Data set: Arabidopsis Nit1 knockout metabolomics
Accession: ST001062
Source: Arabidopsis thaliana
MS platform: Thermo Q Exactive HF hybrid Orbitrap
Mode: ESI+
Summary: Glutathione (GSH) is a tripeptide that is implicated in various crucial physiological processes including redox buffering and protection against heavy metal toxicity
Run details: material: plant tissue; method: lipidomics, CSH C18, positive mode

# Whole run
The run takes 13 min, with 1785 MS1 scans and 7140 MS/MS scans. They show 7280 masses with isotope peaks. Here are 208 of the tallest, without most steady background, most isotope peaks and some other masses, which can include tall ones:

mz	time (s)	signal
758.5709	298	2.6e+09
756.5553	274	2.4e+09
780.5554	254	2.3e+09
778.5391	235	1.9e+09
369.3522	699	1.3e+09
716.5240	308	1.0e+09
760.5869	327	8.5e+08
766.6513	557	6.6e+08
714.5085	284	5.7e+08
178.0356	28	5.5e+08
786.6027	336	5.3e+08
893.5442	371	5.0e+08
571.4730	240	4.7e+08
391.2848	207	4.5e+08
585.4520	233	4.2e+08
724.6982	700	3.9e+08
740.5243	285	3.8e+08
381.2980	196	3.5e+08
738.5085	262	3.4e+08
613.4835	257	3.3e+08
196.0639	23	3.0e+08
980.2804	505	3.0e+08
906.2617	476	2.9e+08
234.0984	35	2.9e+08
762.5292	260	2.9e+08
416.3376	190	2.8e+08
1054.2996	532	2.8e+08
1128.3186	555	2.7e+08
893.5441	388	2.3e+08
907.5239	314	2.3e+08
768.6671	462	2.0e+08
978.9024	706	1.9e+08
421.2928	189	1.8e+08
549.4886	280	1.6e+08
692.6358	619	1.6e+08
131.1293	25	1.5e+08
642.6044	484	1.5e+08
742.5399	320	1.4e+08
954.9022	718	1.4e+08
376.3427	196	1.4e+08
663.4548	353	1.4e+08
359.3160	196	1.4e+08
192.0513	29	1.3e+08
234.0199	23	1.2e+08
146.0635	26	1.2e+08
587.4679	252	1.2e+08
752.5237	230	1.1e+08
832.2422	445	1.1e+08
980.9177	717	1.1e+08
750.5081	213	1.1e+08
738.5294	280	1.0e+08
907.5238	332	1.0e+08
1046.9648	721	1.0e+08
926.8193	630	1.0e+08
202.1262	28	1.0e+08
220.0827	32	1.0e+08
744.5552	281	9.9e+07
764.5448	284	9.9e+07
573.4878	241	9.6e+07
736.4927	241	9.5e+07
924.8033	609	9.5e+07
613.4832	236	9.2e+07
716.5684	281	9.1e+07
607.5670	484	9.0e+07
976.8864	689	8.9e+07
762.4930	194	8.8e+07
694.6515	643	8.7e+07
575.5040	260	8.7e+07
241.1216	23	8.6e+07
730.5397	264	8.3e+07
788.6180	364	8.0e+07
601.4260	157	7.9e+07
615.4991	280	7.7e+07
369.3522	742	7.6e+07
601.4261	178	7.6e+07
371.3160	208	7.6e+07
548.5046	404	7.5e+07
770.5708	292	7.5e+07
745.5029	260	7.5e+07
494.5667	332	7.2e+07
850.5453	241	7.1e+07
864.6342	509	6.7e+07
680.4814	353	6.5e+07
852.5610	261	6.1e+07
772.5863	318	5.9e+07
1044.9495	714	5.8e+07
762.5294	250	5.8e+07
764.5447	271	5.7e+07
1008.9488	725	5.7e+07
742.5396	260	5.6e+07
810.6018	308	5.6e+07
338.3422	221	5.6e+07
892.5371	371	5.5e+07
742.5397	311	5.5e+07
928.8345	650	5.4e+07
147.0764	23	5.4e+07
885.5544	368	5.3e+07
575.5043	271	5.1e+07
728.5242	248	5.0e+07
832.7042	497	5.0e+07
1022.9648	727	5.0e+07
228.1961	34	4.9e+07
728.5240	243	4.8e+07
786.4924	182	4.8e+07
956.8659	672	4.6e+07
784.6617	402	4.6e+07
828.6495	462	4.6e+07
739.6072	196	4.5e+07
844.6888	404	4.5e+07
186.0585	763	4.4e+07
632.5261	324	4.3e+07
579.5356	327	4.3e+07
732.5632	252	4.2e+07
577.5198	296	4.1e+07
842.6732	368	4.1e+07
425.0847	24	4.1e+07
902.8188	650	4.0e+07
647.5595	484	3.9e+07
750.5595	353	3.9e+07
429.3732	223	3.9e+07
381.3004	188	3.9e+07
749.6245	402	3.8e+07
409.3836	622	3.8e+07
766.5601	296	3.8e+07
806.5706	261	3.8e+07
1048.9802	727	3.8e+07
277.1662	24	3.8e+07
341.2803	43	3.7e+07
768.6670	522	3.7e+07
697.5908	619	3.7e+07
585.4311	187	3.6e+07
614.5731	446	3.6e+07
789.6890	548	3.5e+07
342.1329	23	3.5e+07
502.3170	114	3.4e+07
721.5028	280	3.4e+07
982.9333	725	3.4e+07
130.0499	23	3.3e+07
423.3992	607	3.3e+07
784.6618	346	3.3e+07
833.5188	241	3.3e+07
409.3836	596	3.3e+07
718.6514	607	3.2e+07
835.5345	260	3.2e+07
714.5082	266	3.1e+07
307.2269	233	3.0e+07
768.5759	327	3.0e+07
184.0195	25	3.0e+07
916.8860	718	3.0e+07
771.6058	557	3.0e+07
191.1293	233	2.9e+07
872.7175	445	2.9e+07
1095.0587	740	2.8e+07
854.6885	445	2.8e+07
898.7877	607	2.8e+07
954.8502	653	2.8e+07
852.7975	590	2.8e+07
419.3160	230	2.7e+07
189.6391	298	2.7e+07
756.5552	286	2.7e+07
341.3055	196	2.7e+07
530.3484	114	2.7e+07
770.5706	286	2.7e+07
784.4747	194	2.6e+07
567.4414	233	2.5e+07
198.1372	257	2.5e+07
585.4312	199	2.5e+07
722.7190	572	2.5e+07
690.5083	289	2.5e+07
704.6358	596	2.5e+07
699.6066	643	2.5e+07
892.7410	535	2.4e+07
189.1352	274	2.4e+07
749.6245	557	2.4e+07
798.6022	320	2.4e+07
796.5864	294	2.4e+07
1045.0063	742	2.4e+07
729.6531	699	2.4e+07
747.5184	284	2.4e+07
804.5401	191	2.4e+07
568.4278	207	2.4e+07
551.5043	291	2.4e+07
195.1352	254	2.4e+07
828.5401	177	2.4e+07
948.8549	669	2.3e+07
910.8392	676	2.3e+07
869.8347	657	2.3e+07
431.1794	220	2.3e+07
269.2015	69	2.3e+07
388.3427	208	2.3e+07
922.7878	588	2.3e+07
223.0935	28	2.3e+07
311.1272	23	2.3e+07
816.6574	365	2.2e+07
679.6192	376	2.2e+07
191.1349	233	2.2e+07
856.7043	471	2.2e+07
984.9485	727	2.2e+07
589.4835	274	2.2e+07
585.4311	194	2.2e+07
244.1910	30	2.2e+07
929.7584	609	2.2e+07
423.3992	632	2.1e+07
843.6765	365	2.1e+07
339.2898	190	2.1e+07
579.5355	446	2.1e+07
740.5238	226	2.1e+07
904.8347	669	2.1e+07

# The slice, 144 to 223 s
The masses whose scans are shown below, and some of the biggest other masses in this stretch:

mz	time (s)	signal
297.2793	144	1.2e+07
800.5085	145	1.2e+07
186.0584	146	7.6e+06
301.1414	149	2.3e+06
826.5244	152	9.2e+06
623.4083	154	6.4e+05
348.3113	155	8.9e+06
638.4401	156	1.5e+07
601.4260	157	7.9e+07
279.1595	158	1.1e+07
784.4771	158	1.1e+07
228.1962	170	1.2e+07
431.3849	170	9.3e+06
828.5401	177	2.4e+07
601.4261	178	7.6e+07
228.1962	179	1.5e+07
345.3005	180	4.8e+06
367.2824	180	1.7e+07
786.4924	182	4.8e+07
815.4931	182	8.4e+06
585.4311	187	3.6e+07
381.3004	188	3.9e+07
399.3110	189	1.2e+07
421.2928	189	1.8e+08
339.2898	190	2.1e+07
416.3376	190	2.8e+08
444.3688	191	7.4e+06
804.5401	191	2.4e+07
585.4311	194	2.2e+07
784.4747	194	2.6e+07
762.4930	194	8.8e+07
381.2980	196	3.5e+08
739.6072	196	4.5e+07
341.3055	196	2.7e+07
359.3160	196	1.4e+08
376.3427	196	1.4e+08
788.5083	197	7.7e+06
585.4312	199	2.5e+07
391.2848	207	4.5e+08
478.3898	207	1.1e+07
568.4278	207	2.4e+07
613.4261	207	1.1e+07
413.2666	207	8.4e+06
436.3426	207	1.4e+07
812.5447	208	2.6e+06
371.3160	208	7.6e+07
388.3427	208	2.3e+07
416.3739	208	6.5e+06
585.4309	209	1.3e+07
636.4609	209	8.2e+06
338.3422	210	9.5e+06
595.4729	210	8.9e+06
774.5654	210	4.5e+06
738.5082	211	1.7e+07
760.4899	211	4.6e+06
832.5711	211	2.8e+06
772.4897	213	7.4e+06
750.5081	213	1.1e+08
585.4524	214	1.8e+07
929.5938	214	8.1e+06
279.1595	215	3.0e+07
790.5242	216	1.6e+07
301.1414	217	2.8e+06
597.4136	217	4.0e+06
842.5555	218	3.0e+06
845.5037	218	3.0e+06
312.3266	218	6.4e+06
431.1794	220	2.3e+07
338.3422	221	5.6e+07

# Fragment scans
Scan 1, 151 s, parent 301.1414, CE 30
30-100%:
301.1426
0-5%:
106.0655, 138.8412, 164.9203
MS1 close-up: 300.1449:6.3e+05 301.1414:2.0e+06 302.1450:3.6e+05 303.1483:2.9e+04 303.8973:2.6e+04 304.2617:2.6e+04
Composition C16H22NaO4+; not identified further. This ion alone may not settle the call.

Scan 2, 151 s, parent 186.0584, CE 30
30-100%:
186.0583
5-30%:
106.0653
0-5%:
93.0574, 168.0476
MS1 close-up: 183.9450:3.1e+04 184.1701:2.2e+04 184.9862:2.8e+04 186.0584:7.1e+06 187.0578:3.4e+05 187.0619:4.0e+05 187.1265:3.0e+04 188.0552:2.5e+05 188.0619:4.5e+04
Best ion formula, uncertain: C8H12NO2S+. The call may need more than this one scan.
Peak formulas, by exact mass:
  m/z 186.0583 C8H12NO2S+ (precursor)
  m/z 168.0476 C8H10NOS+
  m/z 106.0653 C7H8N+
  m/z 93.0574 C6H7N+•

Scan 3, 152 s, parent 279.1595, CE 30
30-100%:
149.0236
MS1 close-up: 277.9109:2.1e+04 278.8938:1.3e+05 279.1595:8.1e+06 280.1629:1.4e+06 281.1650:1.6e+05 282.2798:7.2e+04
[M+H]+ of C16H22O4; a weak lead is Dibutyl phthalate, CCCCOC(=O)c1ccccc1C(=O)OCCCC or something close to it. Likely class: Benzene and substituted derivatives.
Ranked candidates for C16H22O4 [M+H]+:
  Dibutyl phthalate, CCCCOC(=O)c1ccccc1C(=O)OCCCC, p=0.44
  Diisobutyl phthalate, CC(C)COC(=O)c1ccccc1C(=O)OCC(C)C, p=0.06
  Octyl hydrogen phthalate, CCCCCCCCOC(=O)c1ccccc1C(=O)O, p=0.05
  MEHP, CCCCC(CC)COC(=O)c1ccccc1C(=O)O, p=0.04
  something else, p=0.41
Peak formulas, by exact mass:
  m/z 149.0236 C8H5O3+

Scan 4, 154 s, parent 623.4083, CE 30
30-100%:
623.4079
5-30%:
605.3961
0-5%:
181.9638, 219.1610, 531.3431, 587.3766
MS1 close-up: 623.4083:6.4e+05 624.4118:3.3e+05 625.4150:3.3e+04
Best ion formula, uncertain: C40H56NaO4+.
Peak formulas, by exact mass:
  m/z 623.4079 C40H56NaO4+ (precursor)
  m/z 605.3961 C40H54NaO3+

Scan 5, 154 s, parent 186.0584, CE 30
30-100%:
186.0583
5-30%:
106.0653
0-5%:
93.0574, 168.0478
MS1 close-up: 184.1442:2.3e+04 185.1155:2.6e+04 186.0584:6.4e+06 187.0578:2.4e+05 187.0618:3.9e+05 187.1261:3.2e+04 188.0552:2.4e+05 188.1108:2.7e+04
Best ion formula, uncertain: C8H12NO2S+. The call may need more than this one scan.
Peak formulas, by exact mass:
  m/z 186.0583 C8H12NO2S+ (precursor)
  m/z 168.0478 C8H10NOS+
  m/z 106.0653 C7H8N+
  m/z 93.0574 C6H7N+•

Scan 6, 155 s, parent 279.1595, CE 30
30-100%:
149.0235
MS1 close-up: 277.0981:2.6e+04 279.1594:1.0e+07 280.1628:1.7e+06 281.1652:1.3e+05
[M+H]+ of C16H22O4; a weak lead is Dibutyl phthalate, CCCCOC(=O)c1ccccc1C(=O)OCCCC or something close to it. Likely class: Benzene and substituted derivatives.
Ranked candidates for C16H22O4 [M+H]+:
  Dibutyl phthalate, CCCCOC(=O)c1ccccc1C(=O)OCCCC, p=0.44
  Diisobutyl phthalate, CC(C)COC(=O)c1ccccc1C(=O)OCC(C)C, p=0.06
  Octyl hydrogen phthalate, CCCCCCCCOC(=O)c1ccccc1C(=O)O, p=0.05
  MEHP, CCCCC(CC)COC(=O)c1ccccc1C(=O)O, p=0.03
  something else, p=0.42
Peak formulas, by exact mass:
  m/z 149.0235 C8H5O3+

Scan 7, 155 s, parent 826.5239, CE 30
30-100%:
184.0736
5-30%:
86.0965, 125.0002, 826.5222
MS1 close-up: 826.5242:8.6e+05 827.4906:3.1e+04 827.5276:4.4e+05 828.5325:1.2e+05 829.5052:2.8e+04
Best ion formula, uncertain: C44H77NO11P+. This ion alone may not settle the call.
Peak formulas, by exact mass:
  m/z 826.5222 C44H77NO11P+ (precursor)
  m/z 184.0736 C5H15NO4P+
  m/z 125.0002 C2H6O4P+
  m/z 86.0965 C5H12N+

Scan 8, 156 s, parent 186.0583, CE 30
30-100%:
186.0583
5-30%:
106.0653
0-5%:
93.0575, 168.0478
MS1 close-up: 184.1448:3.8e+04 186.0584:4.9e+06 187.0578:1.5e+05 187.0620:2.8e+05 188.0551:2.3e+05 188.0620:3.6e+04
Best ion formula, uncertain: C8H12NO2S+. The call may need more than this one scan.
Peak formulas, by exact mass:
  m/z 186.0583 C8H12NO2S+ (precursor)
  m/z 168.0478 C8H10NOS+
  m/z 106.0653 C7H8N+
  m/z 93.0575 C6H7N+•

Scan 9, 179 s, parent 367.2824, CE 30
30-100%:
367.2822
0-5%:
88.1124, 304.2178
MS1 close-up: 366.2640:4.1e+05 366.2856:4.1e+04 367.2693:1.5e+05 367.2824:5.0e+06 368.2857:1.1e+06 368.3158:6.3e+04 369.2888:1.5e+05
Composition C20H40NaO4+; not identified further. This ion alone may not settle the call.

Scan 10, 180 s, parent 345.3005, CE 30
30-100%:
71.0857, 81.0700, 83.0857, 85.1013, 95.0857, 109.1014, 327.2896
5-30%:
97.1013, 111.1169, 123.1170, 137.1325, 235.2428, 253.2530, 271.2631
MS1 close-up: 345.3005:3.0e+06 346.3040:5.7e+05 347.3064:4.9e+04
Likely the lipid MG 17:0 (C20H40O4, [M+H]+).
Peak formulas, by exact mass:
  m/z 327.2896 C20H39O3+
  m/z 271.2631 C17H35O2+
  m/z 253.2530 C17H33O+
  m/z 235.2428 C17H31+
  m/z 137.1325 C10H17+
  m/z 123.1170 C9H15+
  m/z 111.1169 C8H15+
  m/z 109.1014 C8H13+
  m/z 97.1013 C7H13+
  m/z 95.0857 C7H11+
  m/z 85.1013 C6H13+
  m/z 83.0857 C6H11+
  m/z 81.0700 C6H9+
  m/z 71.0857 C5H11+

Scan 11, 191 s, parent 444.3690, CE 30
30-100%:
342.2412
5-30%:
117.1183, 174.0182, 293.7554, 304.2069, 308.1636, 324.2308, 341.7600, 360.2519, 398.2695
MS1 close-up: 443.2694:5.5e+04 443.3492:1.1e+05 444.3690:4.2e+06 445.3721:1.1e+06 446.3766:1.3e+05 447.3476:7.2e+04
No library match. Candidate ion formulas, none certain: C25H50NO5+ 0.13.

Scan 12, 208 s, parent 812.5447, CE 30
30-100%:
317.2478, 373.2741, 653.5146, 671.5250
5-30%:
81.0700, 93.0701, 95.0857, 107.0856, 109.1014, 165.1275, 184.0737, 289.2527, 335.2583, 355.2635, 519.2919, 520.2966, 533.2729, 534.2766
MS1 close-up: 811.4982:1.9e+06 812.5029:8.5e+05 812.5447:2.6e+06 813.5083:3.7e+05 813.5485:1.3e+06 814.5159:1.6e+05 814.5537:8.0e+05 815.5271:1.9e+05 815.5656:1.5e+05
Best ion formula, uncertain: C44H79NO10P+. Likely class: Glycerophospholipids.
Peak formulas, by exact mass:
  m/z 671.5250 C42H71O6+
  m/z 520.2966 C29H45O6P+•
  m/z 373.2741 C24H37O3+
  m/z 355.2635 C24H35O2+
  m/z 335.2583 C21H35O3+
  m/z 317.2478 C21H33O2+
  m/z 289.2527 C20H33O+
  m/z 184.0737 C5H15NO4P+
  m/z 165.1275 C11H17O+
  m/z 109.1014 C8H13+
  m/z 107.0856 C8H11+
  m/z 95.0857 C7H11+
  m/z 93.0701 C7H9+
  m/z 81.0700 C6H9+

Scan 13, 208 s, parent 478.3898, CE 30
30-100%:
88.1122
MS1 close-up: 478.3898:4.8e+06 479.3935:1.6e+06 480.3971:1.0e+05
Composition C29H52NO4+; not identified further. Likely class: Steroids and steroid derivatives. This scan alone may not settle the call.
Peak formulas, by exact mass:
  m/z 88.1122 C5H14N+

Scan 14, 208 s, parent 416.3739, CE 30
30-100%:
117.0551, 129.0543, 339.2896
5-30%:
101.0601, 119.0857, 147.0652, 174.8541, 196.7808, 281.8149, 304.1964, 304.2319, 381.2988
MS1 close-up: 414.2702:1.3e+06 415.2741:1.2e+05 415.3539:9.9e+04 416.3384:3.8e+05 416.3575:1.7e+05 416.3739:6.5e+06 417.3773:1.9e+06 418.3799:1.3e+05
Best ion formula, uncertain: C24H50NO4+.
Peak formulas, by exact mass:
  m/z 339.2896 C21H39O3+
  m/z 147.0652 C6H11O4+
  m/z 129.0543 C6H9O3+
  m/z 119.0857 C9H11+
  m/z 117.0551 C5H9O3+
  m/z 101.0601 C5H9O2+

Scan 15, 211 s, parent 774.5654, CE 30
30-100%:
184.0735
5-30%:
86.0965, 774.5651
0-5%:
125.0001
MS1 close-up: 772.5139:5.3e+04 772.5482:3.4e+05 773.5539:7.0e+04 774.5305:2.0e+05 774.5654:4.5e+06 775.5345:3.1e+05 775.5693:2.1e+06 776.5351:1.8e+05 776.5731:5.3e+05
Likely the lipid PC 34:2;O (C42H80NO9P, [M+H]+).
Peak formulas, by exact mass:
  m/z 774.5651 C42H81NO9P+ (precursor)
  m/z 184.0735 C5H15NO4P+
  m/z 125.0001 C2H6O4P+
  m/z 86.0965 C5H12N+

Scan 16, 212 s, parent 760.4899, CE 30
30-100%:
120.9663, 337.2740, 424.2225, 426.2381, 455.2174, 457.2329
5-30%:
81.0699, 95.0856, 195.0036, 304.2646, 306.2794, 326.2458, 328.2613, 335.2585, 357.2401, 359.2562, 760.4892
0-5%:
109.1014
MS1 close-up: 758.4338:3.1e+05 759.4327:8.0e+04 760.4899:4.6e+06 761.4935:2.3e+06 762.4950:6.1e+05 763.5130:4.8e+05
Composition C41H72NNaO8P+; not identified further. Likely class: Glycerophospholipids.
Peak formulas, by exact mass:
  m/z 760.4892 C41H72NNaO8P+ (precursor)
  m/z 457.2329 C21H39NaO7P+
  m/z 455.2174 C21H37NaO7P+
  m/z 426.2381 C20H38NNaO5P+
  m/z 424.2225 C20H36NNaO5P+
  m/z 359.2562 C21H36NaO3+
  m/z 337.2740 C21H37O3+
  m/z 335.2585 C21H35O3+
  m/z 328.2613 C20H35NNaO+
  m/z 306.2794 C20H36NO+
  m/z 304.2646 C20H34NO+
  m/z 195.0036 C3H9NaO6P+
  m/z 109.1014 C8H13+
  m/z 95.0856 C7H11+
  m/z 81.0699 C6H9+

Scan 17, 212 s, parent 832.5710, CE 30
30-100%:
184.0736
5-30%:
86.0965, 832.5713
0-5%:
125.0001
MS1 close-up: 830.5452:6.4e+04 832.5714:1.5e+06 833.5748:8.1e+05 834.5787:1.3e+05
Best ion formula, uncertain: C44H83NO11P+. Likely class: Glycerophospholipids.
Peak formulas, by exact mass:
  m/z 832.5713 C44H83NO11P+ (precursor)
  m/z 184.0736 C5H15NO4P+
  m/z 125.0001 C2H6O4P+
  m/z 86.0965 C5H12N+

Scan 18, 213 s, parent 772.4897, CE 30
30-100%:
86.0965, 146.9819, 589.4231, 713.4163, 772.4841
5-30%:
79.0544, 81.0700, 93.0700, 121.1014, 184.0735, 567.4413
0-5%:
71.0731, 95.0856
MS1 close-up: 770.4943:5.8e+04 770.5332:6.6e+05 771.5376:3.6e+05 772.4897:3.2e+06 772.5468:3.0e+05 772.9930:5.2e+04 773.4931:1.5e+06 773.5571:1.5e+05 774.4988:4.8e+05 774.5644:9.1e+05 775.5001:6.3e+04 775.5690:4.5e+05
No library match. Formula: undetermined. Neutral losses: C3H9N to 713.4163. Small ions: 93.0700 C7H9+, 86.0965 C5H12N+, 81.0700 C6H9+, 79.0544 C6H7+.

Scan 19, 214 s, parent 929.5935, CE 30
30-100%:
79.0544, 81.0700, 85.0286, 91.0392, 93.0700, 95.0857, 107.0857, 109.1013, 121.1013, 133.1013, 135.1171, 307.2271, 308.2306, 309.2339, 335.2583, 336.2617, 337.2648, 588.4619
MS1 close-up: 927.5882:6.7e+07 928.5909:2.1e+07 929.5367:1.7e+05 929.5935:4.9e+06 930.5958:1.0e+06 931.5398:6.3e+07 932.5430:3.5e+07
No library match. Formula: undetermined. Small ions: 135.1171 C10H15+, 133.1013 C10H13+, 109.1013 C8H13+, 107.0857 C8H11+, 95.0857 C7H11+, 93.0700 C7H9+, 91.0392 C3H7O3+, 85.0286 C4H5O2+, 81.0700 C6H9+, 79.0544 C6H7+.

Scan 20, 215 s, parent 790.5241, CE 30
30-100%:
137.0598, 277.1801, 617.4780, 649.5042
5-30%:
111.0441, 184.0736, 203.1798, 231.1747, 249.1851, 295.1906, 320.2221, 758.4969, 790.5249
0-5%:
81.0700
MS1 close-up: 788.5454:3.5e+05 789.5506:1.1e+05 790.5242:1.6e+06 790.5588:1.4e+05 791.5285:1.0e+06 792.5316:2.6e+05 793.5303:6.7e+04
Best ion formula, uncertain: C41H77NO11P+. Likely class: Glycerophospholipids.
Peak formulas, by exact mass:
  m/z 790.5249 C41H77NO11P+ (precursor)
  m/z 758.4969 C40H73NO10P+
  m/z 649.5042 C39H69O7+
  m/z 617.4780 C38H65O6+
  m/z 320.2221 C19H30NO3+
  m/z 295.1906 C17H27O4+
  m/z 277.1801 C17H25O3+
  m/z 249.1851 C16H25O2+
  m/z 231.1747 C16H23O+
  m/z 203.1798 C15H23+
  m/z 184.0736 C5H15NO4P+
  m/z 137.0598 C8H9O2+
  m/z 111.0441 C6H7O2+
  m/z 81.0700 C6H9+

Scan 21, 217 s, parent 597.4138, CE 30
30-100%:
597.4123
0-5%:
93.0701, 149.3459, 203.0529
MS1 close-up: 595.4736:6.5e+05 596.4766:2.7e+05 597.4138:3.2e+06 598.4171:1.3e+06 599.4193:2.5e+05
Best ion formula, uncertain: C35H58NaO6+. This scan alone may not settle the call.
Ranked candidates for C35H58O6 [M+Na]+:
  Clerosterol glucoside, C=C(C)C(CC)CCC(C)C1CCC2C3CC=C4CC(OC5OC(CO)C(O)C(O)C5O)CCC4(C)C3CCC12C, p=0.10
  something else, p=0.90
Peak formulas, by exact mass:
  m/z 597.4123 C35H58NaO6+ (precursor)
  m/z 203.0529 C6H12NaO6+
  m/z 93.0701 C7H9+

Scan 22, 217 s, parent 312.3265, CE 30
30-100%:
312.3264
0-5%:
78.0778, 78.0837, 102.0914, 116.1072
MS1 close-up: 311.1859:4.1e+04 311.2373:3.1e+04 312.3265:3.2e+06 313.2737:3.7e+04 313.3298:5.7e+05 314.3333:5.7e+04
Composition C20H42NO+; not identified further. This scan alone may not settle the call.

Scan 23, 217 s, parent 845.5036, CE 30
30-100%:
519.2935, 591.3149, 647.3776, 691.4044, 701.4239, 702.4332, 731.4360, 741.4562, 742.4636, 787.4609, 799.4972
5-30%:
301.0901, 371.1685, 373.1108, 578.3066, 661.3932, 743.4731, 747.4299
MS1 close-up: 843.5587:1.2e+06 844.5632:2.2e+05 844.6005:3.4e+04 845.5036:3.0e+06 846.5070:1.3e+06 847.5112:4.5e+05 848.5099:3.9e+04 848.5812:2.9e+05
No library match. Formula: undetermined. Neutral losses: CH2O2 to 799.4972.

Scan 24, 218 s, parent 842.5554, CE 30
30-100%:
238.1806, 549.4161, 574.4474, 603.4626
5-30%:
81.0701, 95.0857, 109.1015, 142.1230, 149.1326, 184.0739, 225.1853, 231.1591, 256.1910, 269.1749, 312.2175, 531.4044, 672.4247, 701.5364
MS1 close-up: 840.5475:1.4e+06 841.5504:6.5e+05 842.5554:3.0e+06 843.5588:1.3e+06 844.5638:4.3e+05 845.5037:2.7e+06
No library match. Formula: undetermined. Neutral losses: C2H8NO4P to 701.5364. Small ions: 149.1326 C11H17+, 142.1230 C8H16NO+, 109.1015 C8H13+, 95.0857 C7H11+, 81.0701 C6H9+.

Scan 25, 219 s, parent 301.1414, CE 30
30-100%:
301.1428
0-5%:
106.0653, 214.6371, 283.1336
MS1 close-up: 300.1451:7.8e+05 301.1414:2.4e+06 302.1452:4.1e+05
Composition C16H22NaO4+; not identified further. This ion alone may not settle the call.

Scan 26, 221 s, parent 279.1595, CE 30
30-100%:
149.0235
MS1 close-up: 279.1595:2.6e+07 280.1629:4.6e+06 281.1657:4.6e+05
[M+H]+ of C16H22O4; a weak lead is Dibutyl phthalate, CCCCOC(=O)c1ccccc1C(=O)OCCCC or something close to it. Likely class: Benzene and substituted derivatives.
Ranked candidates for C16H22O4 [M+H]+:
  Dibutyl phthalate, CCCCOC(=O)c1ccccc1C(=O)OCCCC, p=0.44
  Diisobutyl phthalate, CC(C)COC(=O)c1ccccc1C(=O)OCC(C)C, p=0.07
  Octyl hydrogen phthalate, CCCCCCCCOC(=O)c1ccccc1C(=O)O, p=0.05
  MEHP, CCCCC(CC)COC(=O)c1ccccc1C(=O)O, p=0.04
  something else, p=0.40
Peak formulas, by exact mass:
  m/z 149.0235 C8H5O3+

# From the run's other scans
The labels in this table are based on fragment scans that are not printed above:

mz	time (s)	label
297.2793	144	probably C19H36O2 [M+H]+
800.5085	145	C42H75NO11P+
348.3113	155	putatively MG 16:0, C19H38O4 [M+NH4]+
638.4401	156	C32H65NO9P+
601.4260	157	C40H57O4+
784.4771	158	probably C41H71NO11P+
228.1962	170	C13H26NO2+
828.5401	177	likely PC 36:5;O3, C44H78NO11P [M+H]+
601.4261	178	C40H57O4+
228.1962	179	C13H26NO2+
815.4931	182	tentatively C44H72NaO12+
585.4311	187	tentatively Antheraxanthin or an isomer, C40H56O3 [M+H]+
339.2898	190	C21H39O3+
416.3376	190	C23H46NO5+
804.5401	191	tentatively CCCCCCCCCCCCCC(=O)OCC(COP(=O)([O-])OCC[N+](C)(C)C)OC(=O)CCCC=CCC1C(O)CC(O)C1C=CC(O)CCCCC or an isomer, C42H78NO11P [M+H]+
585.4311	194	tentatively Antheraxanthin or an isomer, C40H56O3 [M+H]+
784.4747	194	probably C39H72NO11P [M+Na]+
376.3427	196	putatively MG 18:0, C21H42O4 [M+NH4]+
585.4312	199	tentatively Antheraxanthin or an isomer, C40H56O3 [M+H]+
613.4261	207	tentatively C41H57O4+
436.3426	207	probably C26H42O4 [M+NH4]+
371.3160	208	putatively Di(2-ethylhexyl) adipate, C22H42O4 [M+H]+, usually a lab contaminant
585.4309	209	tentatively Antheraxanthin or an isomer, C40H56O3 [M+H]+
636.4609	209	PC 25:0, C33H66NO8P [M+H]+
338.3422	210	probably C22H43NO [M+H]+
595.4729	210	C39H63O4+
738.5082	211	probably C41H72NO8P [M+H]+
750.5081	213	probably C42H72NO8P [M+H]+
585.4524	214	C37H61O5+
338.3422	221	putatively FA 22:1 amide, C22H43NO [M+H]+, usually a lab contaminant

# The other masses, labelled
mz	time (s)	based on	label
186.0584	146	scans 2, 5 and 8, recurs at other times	tentatively C8H12NO2S+ (perhaps background, or a peak's tail)
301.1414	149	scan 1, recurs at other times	probably C16H22NaO4+ (perhaps background, or a peak's tail)
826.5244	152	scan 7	tentatively C44H77NO11P+
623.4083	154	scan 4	tentatively C40H56NaO4+
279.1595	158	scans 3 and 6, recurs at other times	tentatively Dibutyl phthalate or an isomer, C16H22O4 [M+H]+, usually a lab contaminant (perhaps background, or a peak's tail)
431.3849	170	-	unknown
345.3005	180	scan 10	likely MG 17:0, C20H40O4 [M+H]+
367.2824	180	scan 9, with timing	probably [M+Na]+ of the molecule that gives 345.3005 (likely MG 17:0)
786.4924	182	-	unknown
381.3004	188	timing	probably [M+H-H2O]+ of the molecule that gives 416.3376 (C23H42O5)
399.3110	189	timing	probably [M+H]+ of the molecule that gives 416.3376 (C23H42O5)
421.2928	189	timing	probably [M+Na]+ of the molecule that gives 416.3376 (C23H42O5)
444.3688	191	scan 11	unknown
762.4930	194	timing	probably [M+H]+ of the molecule that gives 784.4747 (C39H72NO11P)
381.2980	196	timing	probably [M+Na]+ of the molecule that gives 376.3427 (putatively MG 18:0)
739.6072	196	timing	probably [2M+Na]+ of the molecule that gives 376.3427 (putatively MG 18:0)
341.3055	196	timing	probably [M+H-H2O]+ of the molecule that gives 376.3427 (putatively MG 18:0)
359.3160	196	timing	probably [M+H]+ of the molecule that gives 376.3427 (putatively MG 18:0)
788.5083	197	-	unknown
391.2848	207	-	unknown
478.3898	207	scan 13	probably C29H52NO4+
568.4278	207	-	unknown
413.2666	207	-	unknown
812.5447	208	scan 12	tentatively C44H79NO10P+
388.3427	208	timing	probably [M+NH4]+ of the molecule that gives 371.3160 (putatively Di(2-ethylhexyl) adipate), usually a lab contaminant
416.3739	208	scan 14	tentatively C24H50NO4+
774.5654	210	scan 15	likely PC 34:2;O, C42H80NO9P [M+H]+
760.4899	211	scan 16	C41H72NNaO8P+
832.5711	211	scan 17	tentatively C44H83NO11P+
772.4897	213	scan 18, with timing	probably [M+Na]+ of the molecule that gives 750.5081 (C42H72NO8P)
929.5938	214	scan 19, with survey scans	probably an isotope peak of 926.5854
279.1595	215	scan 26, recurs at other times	tentatively Dibutyl phthalate or an isomer, C16H22O4 [M+H]+, usually a lab contaminant (perhaps background, or a peak's tail)
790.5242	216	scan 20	tentatively C41H77NO11P+
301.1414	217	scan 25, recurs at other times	probably C16H22NaO4+ (perhaps background, or a peak's tail)
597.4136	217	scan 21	tentatively C35H58NaO6+
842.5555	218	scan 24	unknown
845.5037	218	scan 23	unknown
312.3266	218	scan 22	probably C20H42NO+
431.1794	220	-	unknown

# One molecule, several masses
- At 180 s, 2 masses probably come from one molecule, likely MG 17:0 (C20H40O4): 345.3005 [M+H]+ and 367.2824 [M+Na]+.
- At 190 s, 4 masses probably come from one molecule, C23H42O5: 416.3376 [M+NH4]+, 399.3110 [M+H]+, 421.2928 [M+Na]+ and 381.3004 [M+H-H2O]+.
- At 194 s, 2 masses probably come from one molecule, C39H72NO11P: 784.4747 [M+Na]+ and 762.4930 [M+H]+.
- At 196 s, 5 masses probably come from one molecule, putatively MG 18:0 (C21H42O4): 376.3427 [M+NH4]+, 359.3160 [M+H]+, 381.2980 [M+Na]+, 341.3055 [M+H-H2O]+ and 739.6072 [2M+Na]+.
- At 208 s, 2 masses probably come from one molecule, putatively Di(2-ethylhexyl) adipate (C22H42O4), usually a lab contaminant: 371.3160 [M+H]+ and 388.3427 [M+NH4]+.
- At 213 s, 2 masses probably come from one molecule, C42H72NO8P: 750.5081 [M+H]+ and 772.4897 [M+Na]+.